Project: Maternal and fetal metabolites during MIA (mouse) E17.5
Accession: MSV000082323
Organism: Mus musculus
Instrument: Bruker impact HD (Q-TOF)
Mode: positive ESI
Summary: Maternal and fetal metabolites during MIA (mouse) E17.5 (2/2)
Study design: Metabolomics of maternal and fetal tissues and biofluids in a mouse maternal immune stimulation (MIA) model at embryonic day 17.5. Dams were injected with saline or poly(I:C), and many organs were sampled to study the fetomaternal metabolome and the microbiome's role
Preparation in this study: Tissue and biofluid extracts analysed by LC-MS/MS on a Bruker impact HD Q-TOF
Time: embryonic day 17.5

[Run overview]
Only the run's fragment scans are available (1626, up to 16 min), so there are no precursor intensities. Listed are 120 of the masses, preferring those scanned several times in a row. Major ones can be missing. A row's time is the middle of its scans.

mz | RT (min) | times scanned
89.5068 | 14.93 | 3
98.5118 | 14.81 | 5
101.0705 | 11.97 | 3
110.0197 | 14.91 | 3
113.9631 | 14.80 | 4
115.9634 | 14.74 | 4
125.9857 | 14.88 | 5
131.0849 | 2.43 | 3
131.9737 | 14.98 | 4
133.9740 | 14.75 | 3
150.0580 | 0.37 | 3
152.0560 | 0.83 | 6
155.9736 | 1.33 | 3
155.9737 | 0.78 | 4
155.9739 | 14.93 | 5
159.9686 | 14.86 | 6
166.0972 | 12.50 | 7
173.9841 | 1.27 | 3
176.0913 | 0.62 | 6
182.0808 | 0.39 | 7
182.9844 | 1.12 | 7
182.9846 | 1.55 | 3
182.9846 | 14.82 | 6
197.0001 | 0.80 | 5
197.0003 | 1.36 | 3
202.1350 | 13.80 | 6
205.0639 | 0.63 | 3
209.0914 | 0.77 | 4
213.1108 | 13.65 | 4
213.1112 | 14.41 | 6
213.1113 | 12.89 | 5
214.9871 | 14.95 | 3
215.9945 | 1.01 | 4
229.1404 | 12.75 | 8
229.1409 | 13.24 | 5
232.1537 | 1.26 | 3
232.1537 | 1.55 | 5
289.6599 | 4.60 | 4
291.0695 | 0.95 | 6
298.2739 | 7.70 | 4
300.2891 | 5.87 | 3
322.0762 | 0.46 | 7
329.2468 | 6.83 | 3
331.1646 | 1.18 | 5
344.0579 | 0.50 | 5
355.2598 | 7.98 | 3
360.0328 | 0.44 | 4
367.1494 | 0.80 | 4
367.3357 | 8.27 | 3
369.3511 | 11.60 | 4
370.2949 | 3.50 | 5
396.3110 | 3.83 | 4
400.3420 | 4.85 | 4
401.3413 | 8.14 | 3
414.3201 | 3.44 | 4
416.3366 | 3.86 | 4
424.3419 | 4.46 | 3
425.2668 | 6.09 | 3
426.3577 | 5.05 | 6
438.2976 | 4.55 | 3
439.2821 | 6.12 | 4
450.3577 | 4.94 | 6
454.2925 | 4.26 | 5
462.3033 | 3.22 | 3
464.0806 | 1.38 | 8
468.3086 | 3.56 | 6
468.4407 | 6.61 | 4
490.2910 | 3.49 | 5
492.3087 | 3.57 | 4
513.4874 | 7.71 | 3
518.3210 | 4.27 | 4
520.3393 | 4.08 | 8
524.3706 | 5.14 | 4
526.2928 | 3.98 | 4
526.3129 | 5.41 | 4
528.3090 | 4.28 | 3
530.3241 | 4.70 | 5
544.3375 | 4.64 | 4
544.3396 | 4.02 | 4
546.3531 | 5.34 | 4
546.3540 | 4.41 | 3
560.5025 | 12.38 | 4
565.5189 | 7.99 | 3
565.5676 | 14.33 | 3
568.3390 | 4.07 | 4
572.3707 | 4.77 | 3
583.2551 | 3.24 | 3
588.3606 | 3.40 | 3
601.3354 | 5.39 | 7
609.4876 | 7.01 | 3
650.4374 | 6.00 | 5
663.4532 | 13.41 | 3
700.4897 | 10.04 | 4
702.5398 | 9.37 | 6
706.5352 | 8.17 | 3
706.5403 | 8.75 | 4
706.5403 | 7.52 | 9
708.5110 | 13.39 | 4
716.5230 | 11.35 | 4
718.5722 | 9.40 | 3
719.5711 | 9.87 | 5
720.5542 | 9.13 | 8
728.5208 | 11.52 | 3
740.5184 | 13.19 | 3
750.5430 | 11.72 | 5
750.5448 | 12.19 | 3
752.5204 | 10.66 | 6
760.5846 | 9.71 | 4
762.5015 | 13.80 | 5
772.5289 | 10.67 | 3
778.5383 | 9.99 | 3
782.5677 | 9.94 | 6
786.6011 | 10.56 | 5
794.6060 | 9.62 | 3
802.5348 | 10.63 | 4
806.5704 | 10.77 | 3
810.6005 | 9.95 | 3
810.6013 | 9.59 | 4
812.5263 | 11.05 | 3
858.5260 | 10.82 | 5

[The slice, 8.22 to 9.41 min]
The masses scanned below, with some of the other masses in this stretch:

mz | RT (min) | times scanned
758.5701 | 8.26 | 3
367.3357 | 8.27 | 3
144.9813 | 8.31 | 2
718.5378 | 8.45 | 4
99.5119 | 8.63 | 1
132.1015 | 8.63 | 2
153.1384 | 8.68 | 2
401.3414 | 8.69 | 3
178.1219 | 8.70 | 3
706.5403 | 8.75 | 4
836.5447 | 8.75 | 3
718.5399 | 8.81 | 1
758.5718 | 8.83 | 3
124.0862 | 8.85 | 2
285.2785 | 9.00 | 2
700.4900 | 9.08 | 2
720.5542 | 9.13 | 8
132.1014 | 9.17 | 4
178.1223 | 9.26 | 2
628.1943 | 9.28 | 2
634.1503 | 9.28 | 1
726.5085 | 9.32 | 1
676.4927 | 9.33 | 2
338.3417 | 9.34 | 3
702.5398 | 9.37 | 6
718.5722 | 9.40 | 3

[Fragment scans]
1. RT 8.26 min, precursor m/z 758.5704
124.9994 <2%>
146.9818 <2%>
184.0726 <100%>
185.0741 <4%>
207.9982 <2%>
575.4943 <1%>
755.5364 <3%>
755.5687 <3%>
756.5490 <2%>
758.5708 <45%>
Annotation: Tentatively the lipid PC 34:2 (C42H80NO8P, [M+H]+). Estimated probability 0.54.
Peaks: 184.0726: C5H15NO4P+ | 758.5708: precursor

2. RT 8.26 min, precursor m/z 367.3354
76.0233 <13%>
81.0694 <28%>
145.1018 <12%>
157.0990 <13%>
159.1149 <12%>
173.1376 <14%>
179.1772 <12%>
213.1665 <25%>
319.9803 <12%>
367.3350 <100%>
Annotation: Tentative composition C27H43+.

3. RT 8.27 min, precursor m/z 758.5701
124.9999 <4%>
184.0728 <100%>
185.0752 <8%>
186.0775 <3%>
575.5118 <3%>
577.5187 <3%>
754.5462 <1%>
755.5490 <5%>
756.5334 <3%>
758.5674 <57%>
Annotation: PC 34:2, C42H80NO8P, [M+H]+; phosphatidylcholine by its class-specific fragments.
Peaks: 124.9999: C2H6O4P+ | 184.0728: C5H15NO4P+ | 758.5674: precursor

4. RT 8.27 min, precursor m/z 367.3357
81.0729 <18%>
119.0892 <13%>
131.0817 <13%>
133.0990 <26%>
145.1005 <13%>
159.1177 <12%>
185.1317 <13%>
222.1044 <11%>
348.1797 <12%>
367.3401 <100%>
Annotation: By mass alone: 145.1005 C11H13+.

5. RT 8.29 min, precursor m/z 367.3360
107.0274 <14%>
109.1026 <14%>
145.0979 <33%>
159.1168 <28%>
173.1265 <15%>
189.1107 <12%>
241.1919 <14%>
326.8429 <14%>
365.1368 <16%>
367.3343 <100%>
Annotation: Tentative composition C27H43+. A better scan would help confirm this.

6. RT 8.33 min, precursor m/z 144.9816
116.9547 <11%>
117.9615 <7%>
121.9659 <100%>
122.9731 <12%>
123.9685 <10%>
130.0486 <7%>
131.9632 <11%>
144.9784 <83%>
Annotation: Reads as inorganic or metal-containing ion. A better scan would help confirm this. Estimated probability 0.77.

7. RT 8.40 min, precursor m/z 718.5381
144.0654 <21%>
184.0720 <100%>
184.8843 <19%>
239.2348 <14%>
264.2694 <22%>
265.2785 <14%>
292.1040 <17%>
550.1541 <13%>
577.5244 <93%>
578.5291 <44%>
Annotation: The ion is C39H77NO8P+. Estimated probability 0.99. Class: Glycerophospholipids.
Peaks: 144.0654: C6H10NO3+ | 184.0720: C5H15NO4P+ | 264.2694: C18H34N+

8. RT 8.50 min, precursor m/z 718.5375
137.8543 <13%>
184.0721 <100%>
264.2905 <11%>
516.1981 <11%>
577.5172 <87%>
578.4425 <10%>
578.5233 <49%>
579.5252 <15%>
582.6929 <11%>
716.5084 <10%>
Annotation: The ion is C39H77NO8P+. Estimated probability 0.97. Class: Glycerophospholipids.
Peaks: 184.0721: C5H15NO4P+ | 577.5172: C37H69O4+ | 578.5233: C33H73NO4P+

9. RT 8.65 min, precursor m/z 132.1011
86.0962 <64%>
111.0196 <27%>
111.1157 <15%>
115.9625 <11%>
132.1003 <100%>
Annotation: Tentative composition C6H14NO2+. Estimated probability 0.52.
Structure candidates for C6H13NO2 [M+H]+, most likely first: Leucine, CC(C)CC(N)C(=O)O: 0.10 | not listed: 0.90
Peaks: 86.0962: C5H12N+ (CH2O2 lost) | 132.1003: precursor

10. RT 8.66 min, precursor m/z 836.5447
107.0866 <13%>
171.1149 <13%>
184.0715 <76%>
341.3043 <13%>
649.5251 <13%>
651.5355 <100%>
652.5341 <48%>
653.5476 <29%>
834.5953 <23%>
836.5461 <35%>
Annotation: phosphatidylserine; PS 40:6; C46H78NO10P; [M+H]+.
Peaks: 341.3043: C21H41O3+ | 653.5476: C43H73O4+ | 836.5461: precursor

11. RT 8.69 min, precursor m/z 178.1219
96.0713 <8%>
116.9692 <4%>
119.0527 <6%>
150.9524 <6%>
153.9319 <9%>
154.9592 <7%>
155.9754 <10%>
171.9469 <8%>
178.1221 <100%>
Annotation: Tentative composition C11H16NO+. A better scan would help confirm this.

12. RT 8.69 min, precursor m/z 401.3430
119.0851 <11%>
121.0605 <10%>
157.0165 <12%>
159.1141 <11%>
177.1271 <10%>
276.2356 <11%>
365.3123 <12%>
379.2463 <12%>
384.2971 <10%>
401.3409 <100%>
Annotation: Tentative composition C27H45O2+. A better scan would help confirm this.

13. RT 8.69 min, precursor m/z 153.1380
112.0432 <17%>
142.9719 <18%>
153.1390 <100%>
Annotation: Tentative composition C9H17N2+.

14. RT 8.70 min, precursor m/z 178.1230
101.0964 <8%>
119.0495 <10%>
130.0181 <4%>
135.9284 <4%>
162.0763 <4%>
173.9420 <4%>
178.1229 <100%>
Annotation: The ion is C11H16NO+. A better scan would help confirm this. Estimated probability 0.92.
Peaks: 101.0964: C6H13O+ (C5H3N lost) | 119.0495: C8H7O+ (C3H9N lost) | 178.1229: precursor

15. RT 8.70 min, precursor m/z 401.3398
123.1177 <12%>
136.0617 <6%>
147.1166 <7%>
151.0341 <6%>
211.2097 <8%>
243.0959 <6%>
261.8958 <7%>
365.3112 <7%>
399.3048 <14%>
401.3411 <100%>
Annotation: Tentative composition C27H45O2+. A better scan would help confirm this.

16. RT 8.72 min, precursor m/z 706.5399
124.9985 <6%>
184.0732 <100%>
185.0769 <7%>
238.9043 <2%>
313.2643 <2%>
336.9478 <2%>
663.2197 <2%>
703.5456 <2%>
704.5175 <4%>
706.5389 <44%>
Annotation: [M+H]+ of PC 30:0, C38H76NO8P (rule-based lipid annotation). Only the total of carbons and double bonds is known.
Peaks: 184.0732: C5H15NO4P+ | 706.5389: precursor

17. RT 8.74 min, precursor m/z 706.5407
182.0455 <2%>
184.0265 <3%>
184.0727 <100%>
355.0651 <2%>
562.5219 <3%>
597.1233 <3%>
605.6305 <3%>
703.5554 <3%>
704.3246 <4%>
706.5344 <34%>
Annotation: Level 3: PC 30:0 | C38H76NO8P | [M+H]+.
Peaks: 184.0727: C5H15NO4P+ | 706.5344: precursor

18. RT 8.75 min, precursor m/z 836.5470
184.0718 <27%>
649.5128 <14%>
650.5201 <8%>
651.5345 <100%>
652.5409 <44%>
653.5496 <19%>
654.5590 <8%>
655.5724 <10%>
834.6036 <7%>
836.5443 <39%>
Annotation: phosphatidylserine; PS 40:6; C46H78NO10P; [M+H]+.
Peaks: 652.5409: C39H75NO4P+ | 653.5496: C43H73O4+ | 836.5443: precursor

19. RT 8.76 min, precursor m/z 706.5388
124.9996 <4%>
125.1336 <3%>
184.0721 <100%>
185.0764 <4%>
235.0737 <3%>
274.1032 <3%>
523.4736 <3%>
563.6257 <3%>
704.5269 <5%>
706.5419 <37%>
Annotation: [M+H]+ of PC 30:0, C38H76NO8P (rule-based lipid annotation).
Peaks: 124.9996: C2H6O4P+ | 184.0721: C5H15NO4P+ | 706.5419: precursor

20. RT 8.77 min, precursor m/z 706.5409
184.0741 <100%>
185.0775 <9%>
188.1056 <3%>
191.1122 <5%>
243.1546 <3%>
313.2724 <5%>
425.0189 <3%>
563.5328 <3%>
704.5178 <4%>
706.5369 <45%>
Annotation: Level 3: PC 30:0 | C38H76NO8P | [M+H]+.
Peaks: 313.2724: C19H37O3+ | 706.5369: precursor

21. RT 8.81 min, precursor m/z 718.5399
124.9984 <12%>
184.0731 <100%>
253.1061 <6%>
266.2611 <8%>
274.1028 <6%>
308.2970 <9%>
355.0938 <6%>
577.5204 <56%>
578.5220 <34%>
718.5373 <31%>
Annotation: The ion is C39H77NO8P+. Estimated probability 0.98. Class: Glycerophospholipids.
Peaks: 184.0731: C5H15NO4P+ | 253.1061: C13H17O5+ | 274.1028: C8H21NO7P+ | 577.5204: C37H69O4+ | 718.5373: precursor

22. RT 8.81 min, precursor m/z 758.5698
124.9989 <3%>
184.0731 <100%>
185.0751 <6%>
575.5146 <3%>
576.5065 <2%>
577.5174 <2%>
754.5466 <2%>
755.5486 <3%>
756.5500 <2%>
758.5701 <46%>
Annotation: Lipid: PC 34:2 (C42H80NO8P, [M+H]+).
Peaks: 184.0731: C5H15NO4P+ | 758.5701: precursor

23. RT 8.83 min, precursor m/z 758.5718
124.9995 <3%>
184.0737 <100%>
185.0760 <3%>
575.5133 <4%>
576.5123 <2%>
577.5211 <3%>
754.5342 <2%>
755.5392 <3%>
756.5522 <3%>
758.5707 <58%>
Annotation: PC 34:2, C42H80NO8P, [M+H]+; phosphatidylcholine by its class-specific fragments.
Peaks: 184.0737: C5H15NO4P+ | 758.5707: precursor

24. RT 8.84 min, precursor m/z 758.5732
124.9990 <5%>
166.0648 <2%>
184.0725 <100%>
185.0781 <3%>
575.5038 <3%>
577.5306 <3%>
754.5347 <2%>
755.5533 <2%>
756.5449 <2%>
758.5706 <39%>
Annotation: phosphatidylcholine; PC 34:2; C42H80NO8P; [M+H]+.
Peaks: 124.9990: C2H6O4P+ | 184.0725: C5H15NO4P+ | 758.5706: precursor

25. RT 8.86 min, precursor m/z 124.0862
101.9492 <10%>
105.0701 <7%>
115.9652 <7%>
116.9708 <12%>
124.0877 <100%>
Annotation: Tentative composition C6H10N3+. A better scan would help confirm this.

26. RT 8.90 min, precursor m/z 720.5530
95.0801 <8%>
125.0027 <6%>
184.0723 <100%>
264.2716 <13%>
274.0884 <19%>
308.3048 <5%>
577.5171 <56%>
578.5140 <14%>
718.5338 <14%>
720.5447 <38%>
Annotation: Fragments are those of a phosphatidylcholine. Mass fits PC 31:0, C39H78NO8P, as [M+H]+.
Peaks: 184.0723: C5H15NO4P+ | 577.5171: C37H69O4+ | 578.5140: C36H68NO4+ | 720.5447: precursor

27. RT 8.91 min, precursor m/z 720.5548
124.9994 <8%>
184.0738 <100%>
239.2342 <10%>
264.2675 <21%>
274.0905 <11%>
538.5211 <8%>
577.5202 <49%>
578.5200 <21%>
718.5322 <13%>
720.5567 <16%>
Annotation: Tentative composition C39H79NO8P+. Estimated probability 0.86. Class: Glycerophospholipids.
Peaks: 124.9994: C2H6O4P+ | 184.0738: C5H15NO4P+ | 264.2675: C18H34N+ | 538.5211: C34H68NO3+ | 577.5202: C37H69O4+ | 720.5567: precursor

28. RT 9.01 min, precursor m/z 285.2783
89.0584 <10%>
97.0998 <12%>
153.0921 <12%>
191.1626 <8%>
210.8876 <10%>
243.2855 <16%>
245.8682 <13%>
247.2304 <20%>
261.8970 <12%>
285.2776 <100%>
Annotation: Tentative composition C18H37O2+. A better scan would help confirm this.

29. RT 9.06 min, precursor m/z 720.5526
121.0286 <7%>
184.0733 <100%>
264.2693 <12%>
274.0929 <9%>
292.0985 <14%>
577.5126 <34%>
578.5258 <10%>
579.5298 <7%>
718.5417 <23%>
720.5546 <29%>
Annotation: The ion is C39H79NO8P+. Estimated probability 0.99. Class: Glycerophospholipids.
Peaks: 121.0286: C7H5O2+ | 184.0733: C5H15NO4P+ | 264.2693: C18H34N+ | 578.5258: C33H73NO4P+ | 720.5546: precursor

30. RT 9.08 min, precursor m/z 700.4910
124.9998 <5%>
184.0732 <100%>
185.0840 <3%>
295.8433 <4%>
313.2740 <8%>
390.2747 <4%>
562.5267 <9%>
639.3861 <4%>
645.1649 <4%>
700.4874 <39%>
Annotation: [M+H]+ of PC 30:3, C38H70NO8P (rule-based lipid annotation).
Peaks: 124.9998: C2H6O4P+ | 184.0732: C5H15NO4P+ | 313.2740: C19H37O3+ | 390.2747: C20H41NO4P+ | 700.4874: precursor

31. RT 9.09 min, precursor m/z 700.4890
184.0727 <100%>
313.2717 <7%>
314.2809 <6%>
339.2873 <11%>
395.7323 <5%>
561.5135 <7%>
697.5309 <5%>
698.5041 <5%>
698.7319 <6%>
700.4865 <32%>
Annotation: [M+H]+ of PC 30:3, C38H70NO8P (rule-based lipid annotation).
Peaks: 184.0727: C5H15NO4P+ | 313.2717: C19H37O3+ | 339.2873: C21H39O3+ | 700.4865: precursor

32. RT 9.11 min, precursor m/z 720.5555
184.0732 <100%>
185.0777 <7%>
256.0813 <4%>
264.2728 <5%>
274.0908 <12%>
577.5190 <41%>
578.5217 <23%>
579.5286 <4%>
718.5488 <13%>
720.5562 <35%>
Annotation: Level 3: PC 31:0 | C39H78NO8P | [M+H]+.
Peaks: 184.0732: C5H15NO4P+ | 577.5190: C37H69O4+

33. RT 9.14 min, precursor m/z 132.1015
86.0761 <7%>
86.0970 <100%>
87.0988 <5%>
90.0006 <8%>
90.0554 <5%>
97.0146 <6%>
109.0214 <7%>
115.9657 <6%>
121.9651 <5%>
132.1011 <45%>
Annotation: Ion C6H14NO2+, likely [M+H]+ of C6H13NO2; structure open. Estimated probability 0.95. Class: Carboxylic acids and derivatives.
Structure candidates for C6H13NO2 [M+H]+, most likely first: Leucine, CC(C)CC(N)C(=O)O: 0.25 | Isoleucine, CCC(C)C(N)C(=O)O: 0.07 | not listed: 0.68
Peaks: 86.0970: C5H12N+ (CH2O2 lost) | 90.0554: C3H8NO2+ (C3H6 lost) | 132.1011: precursor

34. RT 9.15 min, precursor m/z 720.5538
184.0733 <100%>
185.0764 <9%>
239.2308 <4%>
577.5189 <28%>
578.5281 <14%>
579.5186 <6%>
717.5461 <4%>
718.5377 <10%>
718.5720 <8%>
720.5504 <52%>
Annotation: phosphatidylcholine; PC 31:0; C39H78NO8P; [M+H]+.
Peaks: 184.0733: C5H15NO4P+ | 577.5189: C37H69O4+ | 578.5281: C33H73NO4P+ | 720.5504: precursor

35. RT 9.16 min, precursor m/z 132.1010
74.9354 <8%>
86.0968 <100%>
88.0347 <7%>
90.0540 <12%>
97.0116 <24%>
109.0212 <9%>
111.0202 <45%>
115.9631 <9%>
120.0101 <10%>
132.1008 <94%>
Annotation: [M+H]+ of C6H13NO2; a weak lead is Leucine, CC(C)CC(N)C(=O)O or something close to it. Estimated probability 0.57. Class: Carboxylic acids and derivatives. A better scan would help confirm this.
Peaks: 86.0968: C5H12N+ (CH2O2 lost) | 90.0540: C3H8NO2+ (C3H6 lost) | 132.1008: precursor

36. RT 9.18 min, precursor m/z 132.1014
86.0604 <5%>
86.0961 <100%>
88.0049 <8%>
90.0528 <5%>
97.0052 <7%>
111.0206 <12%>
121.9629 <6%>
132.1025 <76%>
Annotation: Ion C6H14NO2+, likely [M+H]+ of C6H13NO2; structure open. Estimated probability 0.97. Class: Carboxylic acids and derivatives.
Structure candidates for C6H13NO2 [M+H]+, most likely first: Leucine, CC(C)CC(N)C(=O)O: 0.38 | Isoleucine, CCC(C)C(N)C(=O)O: 0.06 | not listed: 0.56
Peaks: 86.0604: C4H8NO+ (C2H6O lost) | 86.0961: C5H12N+ (CH2O2 lost) | 132.1025: precursor

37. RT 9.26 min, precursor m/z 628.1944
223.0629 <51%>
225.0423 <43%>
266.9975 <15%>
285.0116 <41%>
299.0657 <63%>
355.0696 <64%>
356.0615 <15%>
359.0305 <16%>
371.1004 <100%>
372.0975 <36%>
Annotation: Reads as siloxane background ion. Estimated probability 0.95.

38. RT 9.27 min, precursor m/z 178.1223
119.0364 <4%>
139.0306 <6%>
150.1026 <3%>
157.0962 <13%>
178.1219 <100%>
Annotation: Tentative composition C11H16NO+.

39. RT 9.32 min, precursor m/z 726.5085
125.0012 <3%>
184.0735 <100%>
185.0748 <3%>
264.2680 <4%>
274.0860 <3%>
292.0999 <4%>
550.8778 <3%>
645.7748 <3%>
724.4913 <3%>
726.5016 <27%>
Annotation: phosphatidylcholine; PC 32:4; C40H72NO8P; [M+H]+.
Peaks: 184.0735: C5H15NO4P+ | 726.5016: precursor

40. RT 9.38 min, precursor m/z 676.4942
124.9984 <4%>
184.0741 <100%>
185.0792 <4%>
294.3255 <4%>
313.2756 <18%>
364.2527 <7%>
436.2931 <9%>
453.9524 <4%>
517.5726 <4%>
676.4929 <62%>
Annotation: Level 3: PC 28:1 | C36H70NO8P | [M+H]+.
Peaks: 313.2756: C22H35N+• | 676.4929: precursor

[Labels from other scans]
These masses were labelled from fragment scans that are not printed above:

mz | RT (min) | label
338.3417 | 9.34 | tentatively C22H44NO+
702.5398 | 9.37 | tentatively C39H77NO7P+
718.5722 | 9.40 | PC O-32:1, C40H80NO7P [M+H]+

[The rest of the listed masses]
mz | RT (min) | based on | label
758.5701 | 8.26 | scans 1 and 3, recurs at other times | PC 34:2, C42H80NO8P [M+H]+ (perhaps background, or a peak's tail)
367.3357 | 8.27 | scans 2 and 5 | tentatively C27H43+
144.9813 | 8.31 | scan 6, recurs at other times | probably an inorganic or metal-containing ion (perhaps background, or a peak's tail)
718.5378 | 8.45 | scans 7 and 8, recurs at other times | C39H77NO8P+ (perhaps background, or a peak's tail)
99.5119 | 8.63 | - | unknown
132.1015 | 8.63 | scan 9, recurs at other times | tentatively C6H14NO2+ (perhaps background, or a peak's tail)
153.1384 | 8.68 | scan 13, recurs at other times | tentatively C9H17N2+ (perhaps background, or a peak's tail)
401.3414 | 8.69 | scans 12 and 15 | tentatively C27H45O2+
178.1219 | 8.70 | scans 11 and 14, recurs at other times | tentatively C11H16NO+ (perhaps background, or a peak's tail)
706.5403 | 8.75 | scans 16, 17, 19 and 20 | PC 30:0, C38H76NO8P [M+H]+
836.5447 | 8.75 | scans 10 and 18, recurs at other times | PS 40:6, C46H78NO10P [M+H]+ (perhaps background, or a peak's tail)
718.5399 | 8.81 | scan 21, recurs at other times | C39H77NO8P+ (perhaps background, or a peak's tail)
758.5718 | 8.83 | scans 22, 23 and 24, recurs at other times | PC 34:2, C42H80NO8P [M+H]+ (perhaps background, or a peak's tail)
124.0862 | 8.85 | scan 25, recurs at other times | tentatively C6H10N3+ (perhaps background, or a peak's tail)
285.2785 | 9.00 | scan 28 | tentatively C18H37O2+
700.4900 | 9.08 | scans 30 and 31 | PC 30:3, C38H70NO8P [M+H]+
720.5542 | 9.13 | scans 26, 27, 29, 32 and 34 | PC 31:0, C39H78NO8P [M+H]+
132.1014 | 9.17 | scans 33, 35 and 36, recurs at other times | tentatively Leucine or an isomer, C6H13NO2 [M+H]+ (perhaps background, or a peak's tail)
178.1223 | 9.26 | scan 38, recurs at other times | tentatively C11H16NO+ (perhaps background, or a peak's tail)
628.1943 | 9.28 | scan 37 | probably a siloxane background ion
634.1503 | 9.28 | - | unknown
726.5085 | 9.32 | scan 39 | PC 32:4, C40H72NO8P [M+H]+
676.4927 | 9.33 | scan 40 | PC 28:1, C36H70NO8P [M+H]+